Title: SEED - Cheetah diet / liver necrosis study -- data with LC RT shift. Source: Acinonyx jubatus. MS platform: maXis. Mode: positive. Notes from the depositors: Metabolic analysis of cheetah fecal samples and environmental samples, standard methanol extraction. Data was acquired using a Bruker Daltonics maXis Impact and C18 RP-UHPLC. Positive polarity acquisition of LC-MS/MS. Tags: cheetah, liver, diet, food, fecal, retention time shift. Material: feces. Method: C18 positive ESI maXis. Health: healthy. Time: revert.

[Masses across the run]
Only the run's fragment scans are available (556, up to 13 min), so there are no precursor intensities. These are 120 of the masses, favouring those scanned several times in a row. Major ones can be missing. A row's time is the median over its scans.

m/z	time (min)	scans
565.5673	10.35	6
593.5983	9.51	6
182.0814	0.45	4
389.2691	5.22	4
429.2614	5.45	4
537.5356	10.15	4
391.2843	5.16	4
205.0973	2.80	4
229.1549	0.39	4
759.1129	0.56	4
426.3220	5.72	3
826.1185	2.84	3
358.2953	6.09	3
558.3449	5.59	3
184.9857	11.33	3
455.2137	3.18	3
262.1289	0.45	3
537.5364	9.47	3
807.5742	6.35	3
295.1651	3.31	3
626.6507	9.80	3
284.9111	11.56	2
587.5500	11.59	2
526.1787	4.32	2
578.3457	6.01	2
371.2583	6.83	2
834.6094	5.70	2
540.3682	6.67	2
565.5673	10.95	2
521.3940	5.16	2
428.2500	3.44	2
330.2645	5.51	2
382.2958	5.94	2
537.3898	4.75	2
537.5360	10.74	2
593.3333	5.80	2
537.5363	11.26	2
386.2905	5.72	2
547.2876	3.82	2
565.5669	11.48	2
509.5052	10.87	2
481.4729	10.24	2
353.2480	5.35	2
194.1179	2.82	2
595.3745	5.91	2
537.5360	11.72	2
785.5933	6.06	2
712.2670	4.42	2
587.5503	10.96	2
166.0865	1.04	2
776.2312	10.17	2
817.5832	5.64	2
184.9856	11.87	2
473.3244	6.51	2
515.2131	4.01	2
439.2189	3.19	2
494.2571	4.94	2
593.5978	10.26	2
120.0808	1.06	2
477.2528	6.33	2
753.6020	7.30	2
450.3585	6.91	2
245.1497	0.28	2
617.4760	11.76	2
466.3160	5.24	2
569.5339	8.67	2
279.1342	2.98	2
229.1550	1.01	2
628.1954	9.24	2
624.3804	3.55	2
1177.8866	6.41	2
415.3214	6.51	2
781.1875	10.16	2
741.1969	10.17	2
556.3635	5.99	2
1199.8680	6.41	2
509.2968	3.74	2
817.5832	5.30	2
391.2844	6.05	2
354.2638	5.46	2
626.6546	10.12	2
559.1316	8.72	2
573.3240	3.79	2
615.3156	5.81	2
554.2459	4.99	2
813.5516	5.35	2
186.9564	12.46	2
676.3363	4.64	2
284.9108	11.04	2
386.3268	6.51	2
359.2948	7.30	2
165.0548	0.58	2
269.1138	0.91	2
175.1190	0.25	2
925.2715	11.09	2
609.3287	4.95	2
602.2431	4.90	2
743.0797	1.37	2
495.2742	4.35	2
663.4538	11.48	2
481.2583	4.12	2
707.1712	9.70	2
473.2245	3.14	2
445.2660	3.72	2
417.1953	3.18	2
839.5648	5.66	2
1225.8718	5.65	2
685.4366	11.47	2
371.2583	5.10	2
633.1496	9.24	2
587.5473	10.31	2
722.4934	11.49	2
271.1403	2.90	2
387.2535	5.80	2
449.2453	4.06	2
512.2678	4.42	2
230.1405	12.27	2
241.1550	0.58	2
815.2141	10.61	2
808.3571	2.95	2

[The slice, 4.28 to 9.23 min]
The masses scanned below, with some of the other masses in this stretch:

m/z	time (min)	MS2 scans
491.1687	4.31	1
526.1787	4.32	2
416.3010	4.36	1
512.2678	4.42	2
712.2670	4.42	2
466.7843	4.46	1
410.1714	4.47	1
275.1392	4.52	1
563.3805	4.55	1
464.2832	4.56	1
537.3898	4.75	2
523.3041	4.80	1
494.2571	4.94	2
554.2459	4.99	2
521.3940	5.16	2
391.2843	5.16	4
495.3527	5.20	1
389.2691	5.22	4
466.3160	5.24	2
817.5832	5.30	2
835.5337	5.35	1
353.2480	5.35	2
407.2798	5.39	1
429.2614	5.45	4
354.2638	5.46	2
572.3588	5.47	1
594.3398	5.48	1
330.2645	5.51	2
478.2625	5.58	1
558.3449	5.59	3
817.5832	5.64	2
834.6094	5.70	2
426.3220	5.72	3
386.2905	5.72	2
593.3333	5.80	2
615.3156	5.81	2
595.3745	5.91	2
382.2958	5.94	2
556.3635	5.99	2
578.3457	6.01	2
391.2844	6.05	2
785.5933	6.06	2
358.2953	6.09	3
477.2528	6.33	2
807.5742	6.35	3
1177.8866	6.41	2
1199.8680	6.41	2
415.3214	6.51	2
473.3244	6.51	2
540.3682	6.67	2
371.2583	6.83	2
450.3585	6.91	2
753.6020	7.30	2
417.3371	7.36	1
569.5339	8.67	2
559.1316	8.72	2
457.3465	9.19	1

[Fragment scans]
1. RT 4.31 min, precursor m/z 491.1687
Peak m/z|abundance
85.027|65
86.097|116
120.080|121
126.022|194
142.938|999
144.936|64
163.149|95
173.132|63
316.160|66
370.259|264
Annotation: Low-mass fragments fit 173.132 C13H17+, 120.080 C8H10N+, 86.097 C5H12N+. No formula scored well. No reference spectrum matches.

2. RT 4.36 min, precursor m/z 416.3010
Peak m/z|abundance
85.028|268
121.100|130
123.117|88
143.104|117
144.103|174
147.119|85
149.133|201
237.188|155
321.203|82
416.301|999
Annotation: [M+H]+ of CAR 15:1;O2, C22H41NO6 (rule-based lipid annotation). The places of the oxygens and of any double bond are not determined.
Annotated peaks: m/z 416.301 C22H42NO6+ (precursor) | m/z 149.133 C11H17+ | m/z 123.117 C9H15+ | m/z 85.028 C4H5O2+

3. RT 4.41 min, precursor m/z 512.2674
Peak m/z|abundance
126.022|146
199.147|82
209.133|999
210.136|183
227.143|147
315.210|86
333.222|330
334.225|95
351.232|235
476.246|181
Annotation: Likely formula C26H41NO7S ([M+H]+, ion C26H42NO7S+). Estimated probability 0.77.
Chance of each structure for C26H41NO7S [M+H]+: CC(CCC(=O)NCCS(=O)(=O)O)C1CCC2C3C(O)CC4=CC(=O)CCC4(C)C3CC(O)C12C (in silico) 11% | none of these 89%
Annotated peaks: m/z 476.246 C26H38NO5S+ loss of 2 H2O | m/z 351.232 C24H31O2+ | m/z 333.222 C24H29O+ | m/z 315.210 C24H27+ | m/z 227.143 C16H19O+ | m/z 209.133 C16H17+ | m/z 126.022 C2H8NO3S+

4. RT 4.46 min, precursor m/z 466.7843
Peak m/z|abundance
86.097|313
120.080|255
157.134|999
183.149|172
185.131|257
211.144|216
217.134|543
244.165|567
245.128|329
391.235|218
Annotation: Low-mass fragments fit 157.134 C8H17N2O+, 120.080 C8H10N+, 86.097 C5H12N+. Often a marker: 120.080 (phenylalanine immonium), 86.097 (leucine or isoleucine immonium); isomers are possible. No formula scored well. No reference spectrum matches.

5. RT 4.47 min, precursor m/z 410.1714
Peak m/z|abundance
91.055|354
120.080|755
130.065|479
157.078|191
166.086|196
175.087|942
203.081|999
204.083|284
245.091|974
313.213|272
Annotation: Likely formula C22H23N3O5 ([M+H]+, ion C22H24N3O5+). Estimated probability 0.79.
Chance of each structure for C22H23N3O5 [M+H]+: O=C(CC1NC(=O)C(Cc2ccccc2)NC1=O)NC(Cc1ccccc1)C(=O)O (in silico) 17% | none of these 83%
Annotated peaks: m/z 245.091 C13H13N2O3+ | m/z 203.081 C11H11N2O2+ | m/z 175.087 C10H11N2O+ | m/z 166.086 C9H12NO2+ | m/z 130.065 C9H8N+ | m/z 120.080 C8H10N+ | m/z 91.055 C7H7+

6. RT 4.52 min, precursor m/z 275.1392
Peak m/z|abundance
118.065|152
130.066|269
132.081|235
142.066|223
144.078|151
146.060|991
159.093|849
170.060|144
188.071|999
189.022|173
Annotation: Likely formula C15H18N2O3 ([M+H]+, ion C15H19N2O3+). Estimated probability 1.00.
Chance of each structure for C15H18N2O3 [M+H]+: C4:0 N-Acyl Tryptophan, CCCC(=O)NC(Cc1c[nH]c2ccccc12)C(=O)O (in silico) 7% | 3-(1H-indol-3-yl)-2-(2-methylpropanamido)propanoic acid, CC(C)C(=O)NC(Cc1c[nH]c2ccccc12)C(=O)O 5% | none of these 88%
Annotated peaks: m/z 188.071 C11H10NO2+ loss of C4H9NO | m/z 170.060 C11H8NO+ | m/z 159.093 C10H11N2+ | m/z 146.060 C9H8NO+ | m/z 132.081 C9H10N+ | m/z 130.066 C9H8N+ | m/z 118.065 C8H8N+

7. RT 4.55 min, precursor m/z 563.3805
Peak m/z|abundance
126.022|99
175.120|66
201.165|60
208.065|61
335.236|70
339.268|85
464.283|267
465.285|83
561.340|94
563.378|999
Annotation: No formula scored well. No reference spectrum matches.

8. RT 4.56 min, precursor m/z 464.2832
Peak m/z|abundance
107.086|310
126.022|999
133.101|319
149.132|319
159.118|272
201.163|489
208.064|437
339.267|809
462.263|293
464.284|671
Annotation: The ion is C26H42NO4S+. Estimated probability 1.00.
Annotated peaks: m/z 464.284 C26H42NO4S+ (precursor) | m/z 339.267 C24H35O+ | m/z 208.064 C7H14NO4S+ | m/z 201.163 C15H21+ | m/z 159.118 C12H15+ | m/z 149.132 C11H17+ | m/z 133.101 C10H13+ | m/z 126.022 C2H8NO3S+ | m/z 107.086 C8H11+

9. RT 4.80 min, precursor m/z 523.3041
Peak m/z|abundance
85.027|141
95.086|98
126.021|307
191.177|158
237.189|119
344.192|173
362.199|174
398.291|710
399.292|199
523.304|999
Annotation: Likely formula C24H46N2O8S ([M+H]+, ion C24H47N2O8S+). Estimated probability 0.91.
Chance of each structure for C24H46N2O8S [M+H]+: C[N+](C)(C)CC(CC(=O)[O-])OC(=O)CCCCCCCCCCCCCC(=O)NCCS(=O)(=O)O (in silico) 22% | none of these 78%
Annotated peaks: m/z 523.304 C24H47N2O8S+ (precursor) | m/z 398.291 C22H40NO5+ | m/z 362.199 C17H32NO5S+ | m/z 95.086 C7H11+

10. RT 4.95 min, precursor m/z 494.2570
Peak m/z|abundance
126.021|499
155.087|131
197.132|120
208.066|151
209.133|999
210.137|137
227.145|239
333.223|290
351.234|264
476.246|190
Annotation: The ion is C26H40NO6S+. Estimated probability 0.97.
Chance of each structure: CC(CCC(=O)NCCS(=O)(=O)O)C1CCC2C3C(O)CC4=CC(=O)CCC4(C)C3CC(O)C12C as [M+H-H2O]+ (in silico) 12% | CC(CCC(=O)NCCS(=O)(=O)O)C1CCC2C3C=CC4=CC(=O)CCC4(C)C3CC(O)C12C as [M+H]+ (in silico) 9% | none of these 79%
Annotated peaks: m/z 476.246 C26H38NO5S+ loss of H2O | m/z 333.223 C24H29O+ | m/z 209.133 C16H17+ | m/z 197.132 C15H17+ | m/z 126.021 C2H8NO3S+

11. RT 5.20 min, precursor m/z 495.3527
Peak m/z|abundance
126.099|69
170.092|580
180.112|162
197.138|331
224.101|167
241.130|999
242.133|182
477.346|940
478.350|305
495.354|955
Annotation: Likely formula C26H46N4O5 ([M+H]+, ion C26H47N4O5+).

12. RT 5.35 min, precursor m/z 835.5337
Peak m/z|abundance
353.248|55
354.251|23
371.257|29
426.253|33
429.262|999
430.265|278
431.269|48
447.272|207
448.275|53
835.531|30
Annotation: The ion is C48H76NaO10+. Estimated probability 0.97.
Annotated peaks: m/z 835.531 C48H76NaO10+ (precursor) | m/z 447.272 C24H40NaO6+ | m/z 429.262 C24H38NaO5+ | m/z 353.248 C24H33O2+

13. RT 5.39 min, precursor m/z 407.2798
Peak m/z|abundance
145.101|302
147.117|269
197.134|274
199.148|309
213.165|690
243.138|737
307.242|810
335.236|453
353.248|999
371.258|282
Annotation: [M+H]+ of 3-alpha-7-beta-12-keto (C24H38O5); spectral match. C1(=O)CC2C(C(O)CC3CC(O)CCC32C)C2CCC(C(C)CCC(=O)O)C12C.
Annotated peaks: m/z 371.258 C24H35O3+ loss of 2 H2O | m/z 353.248 C24H33O2+ loss of 3 H2O | m/z 335.236 C24H31O+ | m/z 307.242 C23H31+ | m/z 213.165 C16H21+ | m/z 199.148 C15H19+ | m/z 147.117 C11H15+ | m/z 145.101 C11H13+

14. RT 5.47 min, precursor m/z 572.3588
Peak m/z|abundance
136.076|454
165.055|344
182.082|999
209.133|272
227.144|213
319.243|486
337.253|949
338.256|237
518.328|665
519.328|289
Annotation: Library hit: Tyr-CA; C33H49NO7; [M+H]+; CC(CCC(=O)NC(Cc1ccc(O)cc1)C(=O)O)C1CCC2C3C(O)CC4CC(O)CCC4(C)C3CC(O)C12C.
Annotated peaks: m/z 518.328 C33H44NO4+ loss of 3 H2O | m/z 337.253 C24H33O+ | m/z 319.243 C24H31+ | m/z 209.133 C16H17+ | m/z 182.082 C9H12NO3+ (piece *NC(Cc1ccc(O)cc1)C(=O)O) | m/z 165.055 C9H9O3+ (piece *C(Cc1ccc(O)cc1)C(=O)O) | m/z 136.076 C8H10NO+ tyrosine immonium

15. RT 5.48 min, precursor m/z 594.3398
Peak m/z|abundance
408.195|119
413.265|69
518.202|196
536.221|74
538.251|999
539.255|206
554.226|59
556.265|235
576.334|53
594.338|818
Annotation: Appears at about the same time as scan 14, and together they fit one molecule, C33H49NO7, as [M+H]+ there and [M+Na]+ here. That would make the ion C33H49NNaO7+.

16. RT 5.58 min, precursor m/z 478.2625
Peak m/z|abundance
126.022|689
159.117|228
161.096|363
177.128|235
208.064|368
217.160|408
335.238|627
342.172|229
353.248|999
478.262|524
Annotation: Likely formula C26H39NO5S ([M+H]+, ion C26H40NO5S+). Estimated probability 0.91. Likely class: Steroids and steroid derivatives.
Chance of each structure: CC(CCC(=O)NCCS(=O)(=O)O)C1CCC2C3C=CC4=CC(=O)CCC4(C)C3CCC12C as [M+H]+ (in silico) 17% | CC(CCC(=O)NCCS(=O)(=O)O)C1CCC2C3C(O)CC4=CC(=O)CCC4(C)C3CCC12C as [M+H-H2O]+ 6% | none of these 77%
Annotated peaks: m/z 478.262 C26H40NO5S+ (precursor) | m/z 353.248 C24H33O2+ | m/z 335.238 C24H31O+ | m/z 217.160 C15H21O+ | m/z 208.064 C7H14NO4S+ | m/z 177.128 C12H17O+ | m/z 161.096 C11H13O+ | m/z 159.117 C12H15+ | m/z 126.022 C2H8NO3S+

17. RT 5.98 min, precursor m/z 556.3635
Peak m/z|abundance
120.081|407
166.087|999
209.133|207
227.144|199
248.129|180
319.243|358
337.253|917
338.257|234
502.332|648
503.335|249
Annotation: Putatively Phe-CA (C33H49NO6, [M+H]+): CC(CCC(=O)NC(Cc1ccccc1)C(=O)O)C1CCC2C3C(O)CC4CC(O)CCC4(C)C3CC(O)C12C Stereochemistry is not determined.
Annotated peaks: m/z 502.332 C33H44NO3+ loss of 3 H2O | m/z 337.253 C24H33O+ | m/z 319.243 C24H31+ | m/z 248.129 C14H18NO3+ (piece *C(C)CCC(=O)NC(Cc1ccccc1)C(=O)O) | m/z 227.144 C16H19O+ | m/z 209.133 C16H17+ | m/z 166.087 C9H12NO2+ (piece *NC(Cc1ccccc1)C(=O)O) | m/z 120.081 C8H10N+ phenylalanine immonium

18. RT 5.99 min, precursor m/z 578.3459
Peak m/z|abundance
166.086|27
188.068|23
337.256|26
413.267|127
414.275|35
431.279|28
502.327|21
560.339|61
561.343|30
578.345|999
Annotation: Elutes with scan 17, and together they fit one molecule, C33H49NO6, as [M+H]+ there and [M+Na]+ here. [M+Na]+ of C33H49NO6: Phe-CA, CC(CCC(=O)NC(Cc1ccccc1)C(=O)O)C1CCC2C3C(O)CC4CC(O)CCC4(C)C3CC(O)C12C, or an isomer much like it. Estimated probability 0.94.
Chance of each structure for C33H49NO6 [M+Na]+: Phe-CA, CC(CCC(=O)NC(Cc1ccccc1)C(=O)O)C1CCC2C3C(O)CC4CC(O)CCC4(C)C3CC(O)C12C 49% | none of these 51%
Annotated peaks: m/z 578.345 C33H49NNaO6+ (precursor) | m/z 431.279 C26H39O5+ | m/z 414.275 C24H39NaO4+• | m/z 188.068 C9H11NNaO2+ | m/z 166.086 C9H12NO2+

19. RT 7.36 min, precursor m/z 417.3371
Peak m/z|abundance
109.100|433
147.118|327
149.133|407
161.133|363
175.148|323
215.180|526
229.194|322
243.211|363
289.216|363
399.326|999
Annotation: The ion is C27H45O3+. Estimated probability 0.99.
Annotated peaks: m/z 399.326 C27H43O2+ loss of H2O | m/z 289.216 C19H29O2+ | m/z 243.211 C18H27+ | m/z 215.180 C16H23+ | m/z 175.148 C13H19+ | m/z 161.133 C12H17+ | m/z 149.133 C11H17+ | m/z 109.100 C8H13+

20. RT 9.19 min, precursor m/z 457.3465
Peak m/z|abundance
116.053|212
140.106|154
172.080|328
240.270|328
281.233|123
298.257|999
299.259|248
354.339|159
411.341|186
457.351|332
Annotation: Likely formula C25H48N2O3S ([M+H]+, ion C25H49N2O3S+). Estimated probability 0.97. Likely class: Carboxylic acids and derivatives.
Annotated peaks: m/z 457.351 C25H49N2O3S+ (precursor) | m/z 411.341 C24H47N2OS+ loss of CH2O2 | m/z 298.257 C18H36NS+ | m/z 172.080 C8H14NOS+ | m/z 140.106 C8H14NO+ | m/z 116.053 C5H10NS+

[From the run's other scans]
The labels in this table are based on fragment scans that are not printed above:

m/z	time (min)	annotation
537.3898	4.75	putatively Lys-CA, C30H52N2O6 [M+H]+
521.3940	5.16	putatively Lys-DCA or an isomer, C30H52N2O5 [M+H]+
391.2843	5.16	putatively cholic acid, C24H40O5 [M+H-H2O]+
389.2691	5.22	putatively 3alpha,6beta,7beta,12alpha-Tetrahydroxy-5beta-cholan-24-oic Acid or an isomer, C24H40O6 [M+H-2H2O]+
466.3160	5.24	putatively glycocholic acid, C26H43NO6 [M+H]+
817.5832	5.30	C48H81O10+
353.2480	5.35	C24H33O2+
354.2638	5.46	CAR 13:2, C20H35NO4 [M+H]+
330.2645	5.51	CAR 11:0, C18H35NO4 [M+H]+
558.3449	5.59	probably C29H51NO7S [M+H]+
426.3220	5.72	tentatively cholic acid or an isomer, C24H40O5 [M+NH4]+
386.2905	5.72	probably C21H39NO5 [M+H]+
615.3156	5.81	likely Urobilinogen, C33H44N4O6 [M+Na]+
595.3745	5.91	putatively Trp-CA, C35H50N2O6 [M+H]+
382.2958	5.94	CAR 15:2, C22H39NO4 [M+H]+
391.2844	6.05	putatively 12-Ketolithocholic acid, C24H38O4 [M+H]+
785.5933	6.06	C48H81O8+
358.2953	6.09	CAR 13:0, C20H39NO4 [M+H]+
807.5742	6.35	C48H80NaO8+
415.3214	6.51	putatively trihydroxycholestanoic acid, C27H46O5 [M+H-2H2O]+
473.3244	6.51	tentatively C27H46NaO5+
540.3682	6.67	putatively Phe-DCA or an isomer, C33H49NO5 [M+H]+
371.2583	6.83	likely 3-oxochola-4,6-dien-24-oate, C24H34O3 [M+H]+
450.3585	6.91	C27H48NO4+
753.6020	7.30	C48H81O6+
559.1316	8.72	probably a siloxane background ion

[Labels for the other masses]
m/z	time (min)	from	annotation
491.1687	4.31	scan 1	not assigned
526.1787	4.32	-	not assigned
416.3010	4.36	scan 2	CAR 15:1;O2, C22H41NO6 [M+H]+
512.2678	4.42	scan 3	probably C26H41NO7S [M+H]+
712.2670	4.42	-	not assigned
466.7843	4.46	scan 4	not assigned
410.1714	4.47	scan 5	probably C22H23N3O5 [M+H]+
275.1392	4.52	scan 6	probably C15H18N2O3 [M+H]+
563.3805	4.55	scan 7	not assigned
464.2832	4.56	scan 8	C26H42NO4S+
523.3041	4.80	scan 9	probably C24H46N2O8S [M+H]+
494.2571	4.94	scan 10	C26H40NO6S+
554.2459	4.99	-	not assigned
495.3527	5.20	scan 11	probably C26H46N4O5 [M+H]+
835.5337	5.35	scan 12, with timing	probably [2M+Na]+ of the molecule that gives 407.2798 (putatively 3-alpha-7-beta-12-keto)
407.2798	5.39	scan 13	putatively 3-alpha-7-beta-12-keto, C24H38O5 [M+H]+
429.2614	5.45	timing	probably [M+Na]+ of the molecule that gives 407.2798 (putatively 3-alpha-7-beta-12-keto)
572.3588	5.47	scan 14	putatively Tyr-CA, C33H49NO7 [M+H]+
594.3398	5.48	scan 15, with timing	probably [M+Na]+ of the molecule that gives 572.3588 (putatively Tyr-CA)
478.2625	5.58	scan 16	probably C26H39NO5S [M+H]+
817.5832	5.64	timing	probably [2M+H]+ of the molecule that gives 426.3220 (tentatively cholic acid or an isomer)
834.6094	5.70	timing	probably [2M+NH4]+ of the molecule that gives 426.3220 (tentatively cholic acid or an isomer)
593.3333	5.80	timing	probably [M+H]+ of the molecule that gives 615.3156 (likely Urobilinogen)
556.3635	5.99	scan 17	putatively Phe-CA, C33H49NO6 [M+H]+
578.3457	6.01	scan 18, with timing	probably [M+Na]+ of the molecule that gives 556.3635 (putatively Phe-CA)
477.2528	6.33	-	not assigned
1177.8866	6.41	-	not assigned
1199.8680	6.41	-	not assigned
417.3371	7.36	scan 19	C27H45O3+
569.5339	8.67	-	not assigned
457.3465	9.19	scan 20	probably C25H48N2O3S [M+H]+

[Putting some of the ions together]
- At 5.39 min, 3 masses probably come from one molecule, putatively 3-alpha-7-beta-12-keto (C24H38O5): 407.2798 [M+H]+, 429.2614 [M+Na]+ and 835.5337 [2M+Na]+.
- At 5.47 min, 2 masses probably come from one molecule, putatively Tyr-CA (C33H49NO7): 572.3588 [M+H]+ and 594.3398 [M+Na]+.
- At 5.72 min, 3 masses probably come from one molecule, tentatively cholic acid or an isomer (C24H40O5): 426.3220 [M+NH4]+, 817.5832 [2M+H]+ and 834.6094 [2M+NH4]+.
- At 5.81 min, 2 masses probably come from one molecule, likely Urobilinogen (C33H44N4O6): 615.3156 [M+Na]+ and 593.3333 [M+H]+.
- At 5.99 min, 2 masses probably come from one molecule, putatively Phe-CA (C33H49NO6): 556.3635 [M+H]+ and 578.3457 [M+Na]+.